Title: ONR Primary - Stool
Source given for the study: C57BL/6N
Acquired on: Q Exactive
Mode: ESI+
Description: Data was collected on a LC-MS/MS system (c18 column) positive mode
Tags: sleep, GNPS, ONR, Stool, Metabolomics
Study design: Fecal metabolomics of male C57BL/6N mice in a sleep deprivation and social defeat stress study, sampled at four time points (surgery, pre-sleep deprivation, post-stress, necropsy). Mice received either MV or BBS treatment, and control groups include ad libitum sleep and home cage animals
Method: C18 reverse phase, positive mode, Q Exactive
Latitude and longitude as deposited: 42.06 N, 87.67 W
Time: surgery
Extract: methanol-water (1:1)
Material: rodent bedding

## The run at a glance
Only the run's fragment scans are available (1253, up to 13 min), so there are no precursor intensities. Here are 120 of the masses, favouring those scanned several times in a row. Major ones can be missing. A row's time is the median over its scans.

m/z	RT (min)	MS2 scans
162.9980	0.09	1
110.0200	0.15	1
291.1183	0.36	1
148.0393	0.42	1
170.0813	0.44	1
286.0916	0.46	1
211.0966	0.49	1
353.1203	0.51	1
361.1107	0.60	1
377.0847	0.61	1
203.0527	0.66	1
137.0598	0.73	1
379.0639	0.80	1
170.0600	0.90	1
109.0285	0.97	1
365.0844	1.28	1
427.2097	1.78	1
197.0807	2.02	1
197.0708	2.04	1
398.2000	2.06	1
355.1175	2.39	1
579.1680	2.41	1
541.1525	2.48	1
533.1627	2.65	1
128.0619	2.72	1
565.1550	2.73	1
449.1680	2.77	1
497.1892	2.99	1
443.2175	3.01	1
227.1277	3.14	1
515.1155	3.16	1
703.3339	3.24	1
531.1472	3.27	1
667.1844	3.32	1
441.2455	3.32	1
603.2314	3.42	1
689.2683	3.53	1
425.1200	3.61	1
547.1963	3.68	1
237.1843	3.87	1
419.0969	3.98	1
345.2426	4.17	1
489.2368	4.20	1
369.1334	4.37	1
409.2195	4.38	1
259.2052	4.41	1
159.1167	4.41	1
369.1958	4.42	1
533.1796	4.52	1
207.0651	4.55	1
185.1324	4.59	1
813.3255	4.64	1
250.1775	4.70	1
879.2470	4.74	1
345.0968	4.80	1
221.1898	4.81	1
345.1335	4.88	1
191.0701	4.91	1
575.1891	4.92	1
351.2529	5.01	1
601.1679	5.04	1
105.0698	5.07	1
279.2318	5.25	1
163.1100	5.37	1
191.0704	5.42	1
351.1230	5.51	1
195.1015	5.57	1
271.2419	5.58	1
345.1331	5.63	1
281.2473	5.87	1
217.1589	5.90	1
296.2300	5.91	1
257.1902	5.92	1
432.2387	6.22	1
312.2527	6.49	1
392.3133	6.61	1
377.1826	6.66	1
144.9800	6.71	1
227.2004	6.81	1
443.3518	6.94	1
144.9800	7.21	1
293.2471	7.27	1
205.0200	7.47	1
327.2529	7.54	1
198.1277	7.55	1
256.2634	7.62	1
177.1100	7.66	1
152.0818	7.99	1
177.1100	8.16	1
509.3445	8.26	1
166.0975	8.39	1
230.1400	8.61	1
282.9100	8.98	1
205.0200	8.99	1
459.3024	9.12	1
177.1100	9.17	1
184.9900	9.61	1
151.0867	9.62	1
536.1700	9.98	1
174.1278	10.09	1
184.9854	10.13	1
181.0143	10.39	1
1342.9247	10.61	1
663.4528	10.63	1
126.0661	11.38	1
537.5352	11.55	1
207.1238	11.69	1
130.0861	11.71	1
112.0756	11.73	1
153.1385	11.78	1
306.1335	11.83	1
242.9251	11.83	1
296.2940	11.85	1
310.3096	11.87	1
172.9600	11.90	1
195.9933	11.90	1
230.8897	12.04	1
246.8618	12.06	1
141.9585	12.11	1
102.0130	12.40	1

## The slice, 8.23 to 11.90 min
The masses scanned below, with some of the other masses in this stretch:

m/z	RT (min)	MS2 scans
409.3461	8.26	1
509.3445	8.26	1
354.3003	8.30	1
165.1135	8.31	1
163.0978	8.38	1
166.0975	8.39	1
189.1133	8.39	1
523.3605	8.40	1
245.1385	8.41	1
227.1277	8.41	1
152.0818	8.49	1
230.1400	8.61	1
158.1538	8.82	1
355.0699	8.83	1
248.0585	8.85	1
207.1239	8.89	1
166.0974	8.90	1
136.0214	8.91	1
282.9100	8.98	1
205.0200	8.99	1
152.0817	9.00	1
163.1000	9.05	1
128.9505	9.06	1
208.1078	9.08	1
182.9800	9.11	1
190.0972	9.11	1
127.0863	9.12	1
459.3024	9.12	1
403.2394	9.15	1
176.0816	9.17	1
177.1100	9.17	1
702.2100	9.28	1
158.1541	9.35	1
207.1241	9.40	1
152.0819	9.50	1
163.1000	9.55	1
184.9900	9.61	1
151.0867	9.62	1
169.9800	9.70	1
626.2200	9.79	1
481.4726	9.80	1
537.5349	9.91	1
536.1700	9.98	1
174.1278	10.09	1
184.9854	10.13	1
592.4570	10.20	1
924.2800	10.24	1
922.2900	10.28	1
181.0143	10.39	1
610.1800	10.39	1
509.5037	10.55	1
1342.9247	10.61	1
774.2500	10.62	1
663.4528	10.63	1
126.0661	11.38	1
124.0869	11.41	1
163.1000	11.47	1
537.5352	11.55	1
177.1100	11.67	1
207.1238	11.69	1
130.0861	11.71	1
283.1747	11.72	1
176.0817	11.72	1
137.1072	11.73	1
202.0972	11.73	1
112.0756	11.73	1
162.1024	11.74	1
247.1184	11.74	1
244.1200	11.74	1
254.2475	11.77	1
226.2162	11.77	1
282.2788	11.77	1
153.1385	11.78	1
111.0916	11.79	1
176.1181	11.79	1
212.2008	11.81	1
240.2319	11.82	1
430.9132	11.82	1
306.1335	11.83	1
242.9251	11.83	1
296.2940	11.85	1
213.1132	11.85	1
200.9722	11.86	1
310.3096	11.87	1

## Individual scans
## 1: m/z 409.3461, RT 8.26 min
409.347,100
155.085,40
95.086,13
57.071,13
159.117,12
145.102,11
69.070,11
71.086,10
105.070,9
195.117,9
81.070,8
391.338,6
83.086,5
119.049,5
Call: Tentative composition C29H45O+.
Fragment ions:
57.071 C4H9+
69.070 C5H9+
71.086 C5H11+
81.070 C6H9+
83.086 C6H11+
95.086 C7H11+
105.070 C8H9+
119.049 C8H7O+
145.102 C11H13+
155.085 C12H11+
159.117 C12H15+
195.117 C15H15+
409.347 C29H45O+ precursor

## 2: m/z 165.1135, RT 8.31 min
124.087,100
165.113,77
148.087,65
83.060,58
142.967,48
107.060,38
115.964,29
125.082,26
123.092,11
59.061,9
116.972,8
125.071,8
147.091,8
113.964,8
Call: Ion formula C8H13N4+; adduct and structure open.
Fragment ions:
59.061 C2H7N2+
83.060 C4H7N2+ (C4H6N2 lost)
107.060 C6H7N2+ (C2H6N2 lost)
123.092 C7H11N2+ (CH2N2 lost)
124.087 C6H10N3+ (C2H3N lost)
125.082 C5H9N4+ (C3H4 lost)
148.087 C8H10N3+ (NH3 lost)
165.113 C8H13N4+ precursor

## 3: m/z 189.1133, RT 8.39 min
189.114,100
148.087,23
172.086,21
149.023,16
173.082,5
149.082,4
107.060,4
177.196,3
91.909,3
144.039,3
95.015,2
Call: Ion formula C10H13N4+; adduct and structure open.
Fragment ions:
107.060 C6H7N2+ (C4H6N2 lost)
148.087 C8H10N3+ (C2H3N lost)
149.082 C7H9N4+ (C3H4 lost)
172.086 C10H10N3+ (NH3 lost)
173.082 C9H9N4+ (CH4 lost)
189.114 C10H13N4+ precursor

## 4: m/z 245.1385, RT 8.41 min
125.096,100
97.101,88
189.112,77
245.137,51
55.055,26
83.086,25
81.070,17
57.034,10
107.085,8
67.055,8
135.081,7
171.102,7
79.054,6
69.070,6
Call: Ion formula C12H21O5+; adduct and structure open.
Fragment ions:
55.055 C4H7+
57.034 C3H5O+
67.055 C5H7+
69.070 C5H9+
79.054 C6H7+
81.070 C6H9+
83.086 C6H11+
97.101 C7H13+
107.085 C8H11+
125.096 C8H13O+
135.081 C9H11O+
171.102 C9H15O3+ (C3H6O2 lost)
189.112 C9H17O4+ (C3H4O lost)
245.137 C12H21O5+ precursor

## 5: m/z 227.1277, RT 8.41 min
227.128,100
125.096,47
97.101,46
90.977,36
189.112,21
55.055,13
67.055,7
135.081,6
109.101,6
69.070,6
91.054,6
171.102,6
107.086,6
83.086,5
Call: Ion formula C12H19O4+; adduct and structure open.
Fragment ions:
55.055 C4H7+
67.055 C5H7+
69.070 C5H9+
83.086 C6H11+
91.054 C7H7+
97.101 C7H13+
107.086 C8H11+
109.101 C8H13+
125.096 C8H13O+
135.081 C9H11O+ (C3H8O3 lost)
171.102 C9H15O3+ (C3H4O lost)
189.112 C9H17O4+ (C3H2 lost)
227.128 C12H19O4+ precursor

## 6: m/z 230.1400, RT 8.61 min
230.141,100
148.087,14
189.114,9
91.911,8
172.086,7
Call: Ion formula C12H16N5+; adduct and structure open.
Fragment ions:
148.087 C8H10N3+ (C4H6N2 lost)
172.086 C10H10N3+ (C2H6N2 lost)
189.114 C10H13N4+ (C2H3N lost)
230.141 C12H16N5+ precursor

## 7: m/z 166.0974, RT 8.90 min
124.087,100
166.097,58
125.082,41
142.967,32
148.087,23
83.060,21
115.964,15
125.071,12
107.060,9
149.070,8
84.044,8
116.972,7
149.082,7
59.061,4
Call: Ion C8H12N3O+, likely [M+H]+ of C8H11N3O; structure open.
Fragment ions:
59.061 C2H7N2+
83.060 C4H7N2+ (C4H5NO lost)
84.044 C4H6NO+ (C4H6N2 lost)
107.060 C6H7N2+ (C2H5NO lost)
124.087 C6H10N3+ (C2H2O lost)
125.071 C6H9N2O+ (C2H3N lost)
148.087 C8H10N3+ (H2O lost)
149.070 C8H9N2O+ (NH3 lost)
166.097 C8H12N3O+ precursor

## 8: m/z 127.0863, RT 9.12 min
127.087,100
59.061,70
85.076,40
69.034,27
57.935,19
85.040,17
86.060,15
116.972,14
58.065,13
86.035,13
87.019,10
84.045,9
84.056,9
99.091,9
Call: Ion C6H11N2O+, likely [M+H]+ of C6H10N2O; structure open.
Fragment ions:
58.065 C3H8N+ (C3H3NO lost)
59.061 C2H7N2+ (C4H4O lost)
69.034 C4H5O+ (C2H6N2 lost)
84.045 C4H6NO+ (C2H5N lost)
85.040 C3H5N2O+ (C3H6 lost)
85.076 C4H9N2+ (C2H2O lost)
86.060 C4H8NO+ (C2H3N lost)
99.091 C5H11N2+ (CO lost)
127.087 C6H11N2O+ precursor
Possible structures for C6H10N2O [M+H]+ (probability):
2,4-dimethyl-4,5-dihydro-1H-pyrimidin-6-one, CC1=NC(C)CC(=O)N1 0.27
2-methyl-1,4,5,6-tetrahydro-1,3-diazepin-7-one, CC1=NCCCC(=O)N1 0.06
not listed 0.67

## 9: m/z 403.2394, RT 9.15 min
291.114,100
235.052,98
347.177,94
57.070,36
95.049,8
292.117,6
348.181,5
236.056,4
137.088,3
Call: Ion C24H36O3P+, likely [M+H]+ of C24H35O3P; structure open. Likely class: Benzene and substituted derivatives.
Fragment ions:
57.070 C4H9+
235.052 C12H12O3P+
291.114 C16H20O3P+
347.177 C20H28O3P+ (C4H8 lost)
Possible structures for C24H35O3P [M+H]+ (probability):
CC(C)(C)c1ccc(OP(O)Oc2ccc(C(C)(C)C)cc2C(C)(C)C)cc1 0.12
CC(C)(C)c1ccc(OP(O)Oc2ccccc2C(C)(C)C)c(C(C)(C)C)c1 0.09
CCCCOP(Oc1ccc(C(C)(C)C)cc1)Oc1ccc(C(C)(C)C)cc1 (in silico) 0.04
not listed 0.75

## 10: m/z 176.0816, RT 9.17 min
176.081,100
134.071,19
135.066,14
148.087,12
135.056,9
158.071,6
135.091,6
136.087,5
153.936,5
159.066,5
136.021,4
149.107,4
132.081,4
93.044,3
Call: Ion formula C9H10N3O+; adduct and structure open.
Fragment ions:
93.044 C5H5N2+ (C4H5NO lost)
134.071 C7H8N3+ (C2H2O lost)
135.056 C7H7N2O+ (C2H3N lost)
148.087 C8H10N3+ (CO lost)
158.071 C9H8N3+ (H2O lost)
176.081 C9H10N3O+ precursor

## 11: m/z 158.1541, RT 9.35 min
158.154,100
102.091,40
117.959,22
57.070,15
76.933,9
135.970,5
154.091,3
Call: Ion C9H20NO+, likely [M+H]+ of C9H19NO; structure open.
Fragment ions:
57.070 C4H9+
102.091 C5H12NO+ (C4H8 lost)
158.154 C9H20NO+ precursor

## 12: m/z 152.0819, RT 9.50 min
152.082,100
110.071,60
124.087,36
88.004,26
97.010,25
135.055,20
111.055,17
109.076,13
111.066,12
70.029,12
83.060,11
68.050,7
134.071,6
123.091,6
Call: Ion formula C7H10N3O+; adduct and structure open.
Fragment ions:
68.050 C4H6N+ (C3H4N2O lost)
70.029 C3H4NO+ (C4H6N2 lost)
83.060 C4H7N2+ (C3H3NO lost)
109.076 C6H9N2+ (HNCO lost)
110.071 C5H8N3+ (C2H2O lost)
111.055 C5H7N2O+ (C2H3N lost)
124.087 C6H10N3+ (CO lost)
134.071 C7H8N3+ (H2O lost)
135.055 C7H7N2O+ (NH3 lost)
152.082 C7H10N3O+ precursor

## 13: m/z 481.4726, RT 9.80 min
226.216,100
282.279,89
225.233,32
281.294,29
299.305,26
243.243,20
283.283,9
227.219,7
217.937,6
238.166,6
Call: Ion C30H61N2O2+, likely [M+H]+ of C30H60N2O2; structure open.
Fragment ions:
225.233 C14H29N2+
226.216 C14H28NO+
243.243 C14H31N2O+
281.294 C18H37N2+
282.279 C18H36NO+
299.305 C18H39N2O+
Possible structures for C30H60N2O2 [M+H]+ (probability):
CCCCCCCCCCCCCCCC(=O)NCCNC(=O)CCCCCCCCCCC (in silico) 0.18
not listed 0.82

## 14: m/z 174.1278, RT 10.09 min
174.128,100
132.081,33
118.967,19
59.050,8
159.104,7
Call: Ion C12H16N+, likely [M+H]+ of C12H15N; structure open.
Fragment ions:
132.081 C9H10N+ (C3H6 lost)
159.104 C11H13N+•
174.128 C12H16N+ precursor
Possible structures for C12H17NO [M+H-H2O]+ (probability):
Pentedrone, CCCC(NC)C(=O)c1ccccc1 0.10
not listed 0.90

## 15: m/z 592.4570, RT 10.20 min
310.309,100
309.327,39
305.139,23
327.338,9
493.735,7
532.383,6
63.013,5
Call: Ion formula C35H62NO6+; adduct and structure open. Likely class: Benzene and substituted derivatives.
Fragment ions:
310.309 C20H40NO+

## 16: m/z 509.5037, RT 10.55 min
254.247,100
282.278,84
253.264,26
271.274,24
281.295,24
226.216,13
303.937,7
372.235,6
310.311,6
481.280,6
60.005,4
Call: Ion C32H65N2O2+, likely [M+H]+ of C32H64N2O2; structure open. Likely class: Fatty Acyls.
Fragment ions:
226.216 C14H28NO+
253.264 C16H33N2+
254.247 C16H32NO+
271.274 C16H35N2O+
281.295 C18H37N2+
282.278 C18H36NO+
310.311 C20H40NO+
Possible structures for C32H64N2O2 [M+H]+ (probability):
N-[2-(tetradecanoylamino)ethyl]hexadecanamide, CCCCCCCCCCCCCCCC(=O)NCCNC(=O)CCCCCCCCCCCCC 0.50
not listed 0.50

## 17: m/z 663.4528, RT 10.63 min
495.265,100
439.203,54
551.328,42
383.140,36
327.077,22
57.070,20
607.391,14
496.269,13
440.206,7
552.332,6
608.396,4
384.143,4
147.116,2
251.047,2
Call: Neutral formula C42H63O4P ([M+H]+); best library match Tris(2,4-di-tert-butylphenyl)phosphate, SMILES CC(C)(C)c1ccc(OP(=O)(Oc2ccc(C(C)(C)C)cc2C(C)(C)C)Oc2ccc(C(C)(C)C)cc2C(C)(C)C)c(C(C)(C)C)c1. (Organic acids and derivatives > Organic phosphoric acids and derivatives).
Fragment ions:
327.077 C18H16O4P+
383.140 C22H24O4P+
439.203 C26H32O4P+
495.265 C30H40O4P+
551.328 C34H48O4P+
607.391 C38H56O4P+ (C4H8 lost)

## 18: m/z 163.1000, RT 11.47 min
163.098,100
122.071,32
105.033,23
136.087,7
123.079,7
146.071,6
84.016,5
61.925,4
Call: Ion formula C8H11N4+; adduct and structure open.
Fragment ions:
122.071 C6H8N3+ (C2H3N lost)
123.079 C6H9N3+•
136.087 C7H10N3+ (HCN lost)
146.071 C8H8N3+ (NH3 lost)
163.098 C8H11N4+ precursor

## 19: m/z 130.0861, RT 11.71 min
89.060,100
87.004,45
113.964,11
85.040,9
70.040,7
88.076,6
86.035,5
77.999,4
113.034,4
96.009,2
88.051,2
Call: Ion formula C6H12NO2+; adduct and structure open.
Fragment ions:
88.076 C4H10NO+ (C2H2O lost)
89.060 C4H9O2+ (C2H3N lost)

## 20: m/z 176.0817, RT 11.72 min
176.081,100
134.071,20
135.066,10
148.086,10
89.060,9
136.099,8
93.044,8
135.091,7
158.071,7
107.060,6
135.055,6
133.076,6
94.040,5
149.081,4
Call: Ion formula C9H10N3O+; adduct and structure open.
Fragment ions:
93.044 C5H5N2+ (C4H5NO lost)
94.040 C4H4N3+ (C5H6O lost)
107.060 C6H7N2+ (C3H3NO lost)
133.076 C8H9N2+ (HNCO lost)
134.071 C7H8N3+ (C2H2O lost)
135.055 C7H7N2O+ (C2H3N lost)
148.086 C8H10N3+ (CO lost)
158.071 C9H8N3+ (H2O lost)
176.081 C9H10N3O+ precursor

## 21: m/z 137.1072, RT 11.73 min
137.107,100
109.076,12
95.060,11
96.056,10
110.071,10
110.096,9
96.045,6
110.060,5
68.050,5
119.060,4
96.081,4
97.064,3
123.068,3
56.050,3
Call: Ion formula C8H13N2+; adduct and structure open.
Fragment ions:
56.050 C3H6N+ (C5H7N lost)
68.050 C4H6N+ (C4H7N lost)
95.060 C5H7N2+ (C3H6 lost)
96.081 C6H10N+ (C2H3N lost)
109.076 C6H9N2+ (C2H4 lost)
110.096 C7H12N+ (HCN lost)
137.107 C8H13N2+ precursor

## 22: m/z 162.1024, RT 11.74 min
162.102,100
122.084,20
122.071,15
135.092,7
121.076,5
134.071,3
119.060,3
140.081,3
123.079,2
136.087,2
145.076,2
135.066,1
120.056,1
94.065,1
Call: Ion formula C9H12N3+; adduct and structure open.
Fragment ions:
94.065 C6H8N+ (C3H4N2 lost)
119.060 C7H7N2+ (C2H5N lost)
120.056 C6H6N3+ (C3H6 lost)
121.076 C7H9N2+ (C2H3N lost)
122.071 C6H8N3+ (C3H4 lost)
122.084 C7H10N2+•
134.071 C7H8N3+ (C2H4 lost)
135.092 C8H11N2+ (HCN lost)
136.087 C7H10N3+ (C2H2 lost)
145.076 C9H9N2+ (NH3 lost)
162.102 C9H12N3+ precursor

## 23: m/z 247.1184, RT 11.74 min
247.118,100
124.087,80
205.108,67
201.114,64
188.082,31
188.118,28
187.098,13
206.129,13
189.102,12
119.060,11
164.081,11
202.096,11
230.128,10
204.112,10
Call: Ion formula C12H15N4O2+; adduct and structure open.
Fragment ions:
119.060 C7H7N2+
124.087 C6H10N3+
164.081 C8H10N3O+ (C4H5NO lost)
187.098 C10H11N4+ (C2H4O2 lost)
188.082 C10H10N3O+ (C2H5NO lost)
188.118 C11H14N3+ (CHNO2 lost)
189.102 C11H13N2O+ (CH2N2O lost)
201.114 C11H13N4+ (CH2O2 lost)
205.108 C10H13N4O+ (C2H2O lost)
247.118 C12H15N4O2+ precursor

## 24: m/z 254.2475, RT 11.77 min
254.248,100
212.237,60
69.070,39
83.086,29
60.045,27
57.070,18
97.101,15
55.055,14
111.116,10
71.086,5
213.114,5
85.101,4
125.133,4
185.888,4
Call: Ion formula C16H32NO+; adduct and structure open.
Fragment ions:
55.055 C4H7+
57.070 C4H9+
60.045 C2H6NO+
69.070 C5H9+
71.086 C5H11+
83.086 C6H11+
85.101 C6H13+
97.101 C7H13+
111.116 C8H15+
125.133 C9H17+
212.237 C14H30N+ (C2H2O lost)
254.248 C16H32NO+ precursor

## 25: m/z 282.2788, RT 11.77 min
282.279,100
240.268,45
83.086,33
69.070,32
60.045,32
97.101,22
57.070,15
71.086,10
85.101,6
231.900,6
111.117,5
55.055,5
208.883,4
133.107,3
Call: Ion formula C18H36NO+; adduct and structure open.
Fragment ions:
55.055 C4H7+
57.070 C4H9+
60.045 C2H6NO+
69.070 C5H9+
71.086 C5H11+
83.086 C6H11+
85.101 C6H13+
97.101 C7H13+
111.117 C8H15+
240.268 C16H34N+ (C2H2O lost)
282.279 C18H36NO+ precursor

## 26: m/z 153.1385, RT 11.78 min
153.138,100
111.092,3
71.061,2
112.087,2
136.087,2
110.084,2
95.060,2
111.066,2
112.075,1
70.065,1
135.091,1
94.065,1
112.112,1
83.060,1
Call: Ion formula C9H17N2+; adduct and structure open.
Fragment ions:
70.065 C4H8N+ (C5H9N lost)
71.061 C3H7N2+ (C6H10 lost)
83.060 C4H7N2+ (C5H10 lost)
94.065 C6H8N+ (C3H9N lost)
95.060 C5H7N2+ (C4H10 lost)
111.092 C6H11N2+ (C3H6 lost)
112.112 C7H14N+ (C2H3N lost)
153.138 C9H17N2+ precursor

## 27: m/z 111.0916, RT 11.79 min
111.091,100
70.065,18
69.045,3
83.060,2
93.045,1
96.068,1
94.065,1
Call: Ion formula C6H11N2+; adduct and structure open.
Fragment ions:
69.045 C3H5N2+ (C3H6 lost)
70.065 C4H8N+ (C2H3N lost)
83.060 C4H7N2+ (C2H4 lost)
111.091 C6H11N2+ precursor

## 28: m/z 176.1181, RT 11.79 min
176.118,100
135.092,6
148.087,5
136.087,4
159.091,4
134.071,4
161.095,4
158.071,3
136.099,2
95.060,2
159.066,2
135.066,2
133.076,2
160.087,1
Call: Ion formula C10H14N3+; adduct and structure open.
Fragment ions:
95.060 C5H7N2+ (C5H7N lost)
133.076 C8H9N2+ (C2H5N lost)
134.071 C7H8N3+ (C3H6 lost)
135.092 C8H11N2+ (C2H3N lost)
136.087 C7H10N3+ (C3H4 lost)
136.099 C8H12N2+•
148.087 C8H10N3+ (C2H4 lost)
159.091 C10H11N2+ (NH3 lost)
160.087 C9H10N3+ (CH4 lost)
161.095 C9H11N3+•
176.118 C10H14N3+ precursor

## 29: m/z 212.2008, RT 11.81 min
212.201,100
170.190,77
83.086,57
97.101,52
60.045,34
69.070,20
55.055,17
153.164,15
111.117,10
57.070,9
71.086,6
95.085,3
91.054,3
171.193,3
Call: Ion formula C13H26NO+; adduct and structure open.
Fragment ions:
55.055 C4H7+
57.070 C4H9+
60.045 C2H6NO+
69.070 C5H9+
71.086 C5H11+
83.086 C6H11+
91.054 C7H7+
95.085 C7H11+
97.101 C7H13+
111.117 C8H15+
153.164 C11H21+ (C2H5NO lost)
170.190 C11H24N+ (C2H2O lost)
212.201 C13H26NO+ precursor

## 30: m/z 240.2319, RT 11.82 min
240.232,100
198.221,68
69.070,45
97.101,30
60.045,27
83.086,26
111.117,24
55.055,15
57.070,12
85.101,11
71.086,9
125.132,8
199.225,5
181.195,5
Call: Ion formula C15H30NO+; adduct and structure open.
Fragment ions:
55.055 C4H7+
57.070 C4H9+
60.045 C2H6NO+
69.070 C5H9+
71.086 C5H11+
83.086 C6H11+
85.101 C6H13+
97.101 C7H13+
111.117 C8H15+
125.132 C9H17+
181.195 C13H25+ (C2H5NO lost)
198.221 C13H28N+ (C2H2O lost)
240.232 C15H30NO+ precursor

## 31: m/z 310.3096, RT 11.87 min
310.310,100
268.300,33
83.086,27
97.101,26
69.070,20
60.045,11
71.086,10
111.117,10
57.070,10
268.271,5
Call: Ion formula C20H40NO+; adduct and structure open.
Fragment ions:
57.070 C4H9+
60.045 C2H6NO+
69.070 C5H9+
71.086 C5H11+
83.086 C6H11+
97.101 C7H13+
111.117 C8H15+
268.300 C18H38N+ (C2H2O lost)
310.310 C20H40NO+ precursor

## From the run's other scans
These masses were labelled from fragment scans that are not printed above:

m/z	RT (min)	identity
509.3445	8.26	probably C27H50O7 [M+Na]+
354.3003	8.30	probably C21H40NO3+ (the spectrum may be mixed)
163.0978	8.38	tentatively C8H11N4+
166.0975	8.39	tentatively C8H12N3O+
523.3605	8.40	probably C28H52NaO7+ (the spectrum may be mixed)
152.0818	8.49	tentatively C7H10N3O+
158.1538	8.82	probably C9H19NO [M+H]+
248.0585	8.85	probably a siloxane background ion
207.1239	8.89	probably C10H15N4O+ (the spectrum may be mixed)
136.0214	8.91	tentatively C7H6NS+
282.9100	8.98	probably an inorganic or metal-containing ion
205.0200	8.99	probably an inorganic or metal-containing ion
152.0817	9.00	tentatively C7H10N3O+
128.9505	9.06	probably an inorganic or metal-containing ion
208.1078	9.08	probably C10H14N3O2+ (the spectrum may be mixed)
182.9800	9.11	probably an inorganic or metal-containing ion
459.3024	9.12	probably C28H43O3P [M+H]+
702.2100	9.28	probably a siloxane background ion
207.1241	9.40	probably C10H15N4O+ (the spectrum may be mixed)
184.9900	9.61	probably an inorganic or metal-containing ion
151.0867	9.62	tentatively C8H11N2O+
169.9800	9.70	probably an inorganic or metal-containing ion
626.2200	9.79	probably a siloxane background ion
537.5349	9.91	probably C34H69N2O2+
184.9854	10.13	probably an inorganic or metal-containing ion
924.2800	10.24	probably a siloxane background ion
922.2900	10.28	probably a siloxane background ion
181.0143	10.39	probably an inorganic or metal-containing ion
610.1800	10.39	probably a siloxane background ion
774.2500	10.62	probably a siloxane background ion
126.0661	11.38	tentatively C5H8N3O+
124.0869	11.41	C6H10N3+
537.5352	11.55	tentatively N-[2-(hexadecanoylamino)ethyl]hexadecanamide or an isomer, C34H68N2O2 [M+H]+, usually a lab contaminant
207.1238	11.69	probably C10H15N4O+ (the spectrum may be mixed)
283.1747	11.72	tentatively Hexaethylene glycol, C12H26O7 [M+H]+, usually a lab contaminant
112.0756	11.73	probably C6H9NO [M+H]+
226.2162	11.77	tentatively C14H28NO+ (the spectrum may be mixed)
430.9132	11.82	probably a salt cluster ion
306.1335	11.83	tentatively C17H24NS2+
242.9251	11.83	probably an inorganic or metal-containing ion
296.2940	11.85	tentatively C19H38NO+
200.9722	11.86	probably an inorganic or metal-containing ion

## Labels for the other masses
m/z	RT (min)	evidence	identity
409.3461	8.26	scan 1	tentatively C29H45O+
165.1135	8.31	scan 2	C8H13N4+
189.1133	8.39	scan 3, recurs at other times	C10H13N4+ (perhaps background, or a peak's tail)
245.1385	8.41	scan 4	C12H21O5+
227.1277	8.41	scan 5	C12H19O4+
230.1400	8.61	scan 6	C12H16N5+
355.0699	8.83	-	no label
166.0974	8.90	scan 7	probably C8H11N3O [M+H]+
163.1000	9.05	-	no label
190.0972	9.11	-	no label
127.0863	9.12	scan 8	probably C6H10N2O [M+H]+
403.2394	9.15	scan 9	probably C24H35O3P [M+H]+
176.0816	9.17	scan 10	C9H10N3O+
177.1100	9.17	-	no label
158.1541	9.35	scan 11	probably C9H19NO [M+H]+
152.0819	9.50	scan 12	C7H10N3O+
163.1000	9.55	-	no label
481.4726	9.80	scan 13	probably C30H60N2O2 [M+H]+
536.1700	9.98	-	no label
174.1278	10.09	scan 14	probably C12H15N [M+H]+
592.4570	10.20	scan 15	C35H62NO6+
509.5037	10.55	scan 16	probably C32H64N2O2 [M+H]+
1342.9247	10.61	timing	probably [2M+NH4]+ of the molecule that gives 663.4528 (putatively Tris(2,4-di-tert-butylphenyl)phosphate), usually a lab contaminant
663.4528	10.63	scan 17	putatively Tris(2,4-di-tert-butylphenyl)phosphate, C42H63O4P [M+H]+, usually a lab contaminant
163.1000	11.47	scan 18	C8H11N4+
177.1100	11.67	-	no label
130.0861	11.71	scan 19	C6H12NO2+
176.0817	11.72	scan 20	C9H10N3O+
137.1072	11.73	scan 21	C8H13N2+
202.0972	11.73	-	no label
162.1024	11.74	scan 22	C9H12N3+
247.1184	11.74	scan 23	C12H15N4O2+
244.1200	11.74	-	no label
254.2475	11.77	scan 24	C16H32NO+
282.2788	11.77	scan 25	C18H36NO+
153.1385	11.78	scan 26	C9H17N2+
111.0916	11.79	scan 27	C6H11N2+
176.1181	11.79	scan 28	C10H14N3+
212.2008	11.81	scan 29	C13H26NO+
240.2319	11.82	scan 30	C15H30NO+
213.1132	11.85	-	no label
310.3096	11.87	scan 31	C20H40NO+

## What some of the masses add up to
- At 10.63 min, 2 masses probably come from one molecule, putatively Tris(2,4-di-tert-butylphenyl)phosphate (C42H63O4P), usually a lab contaminant: 663.4528 [M+H]+ and 1342.9247 [2M+NH4]+.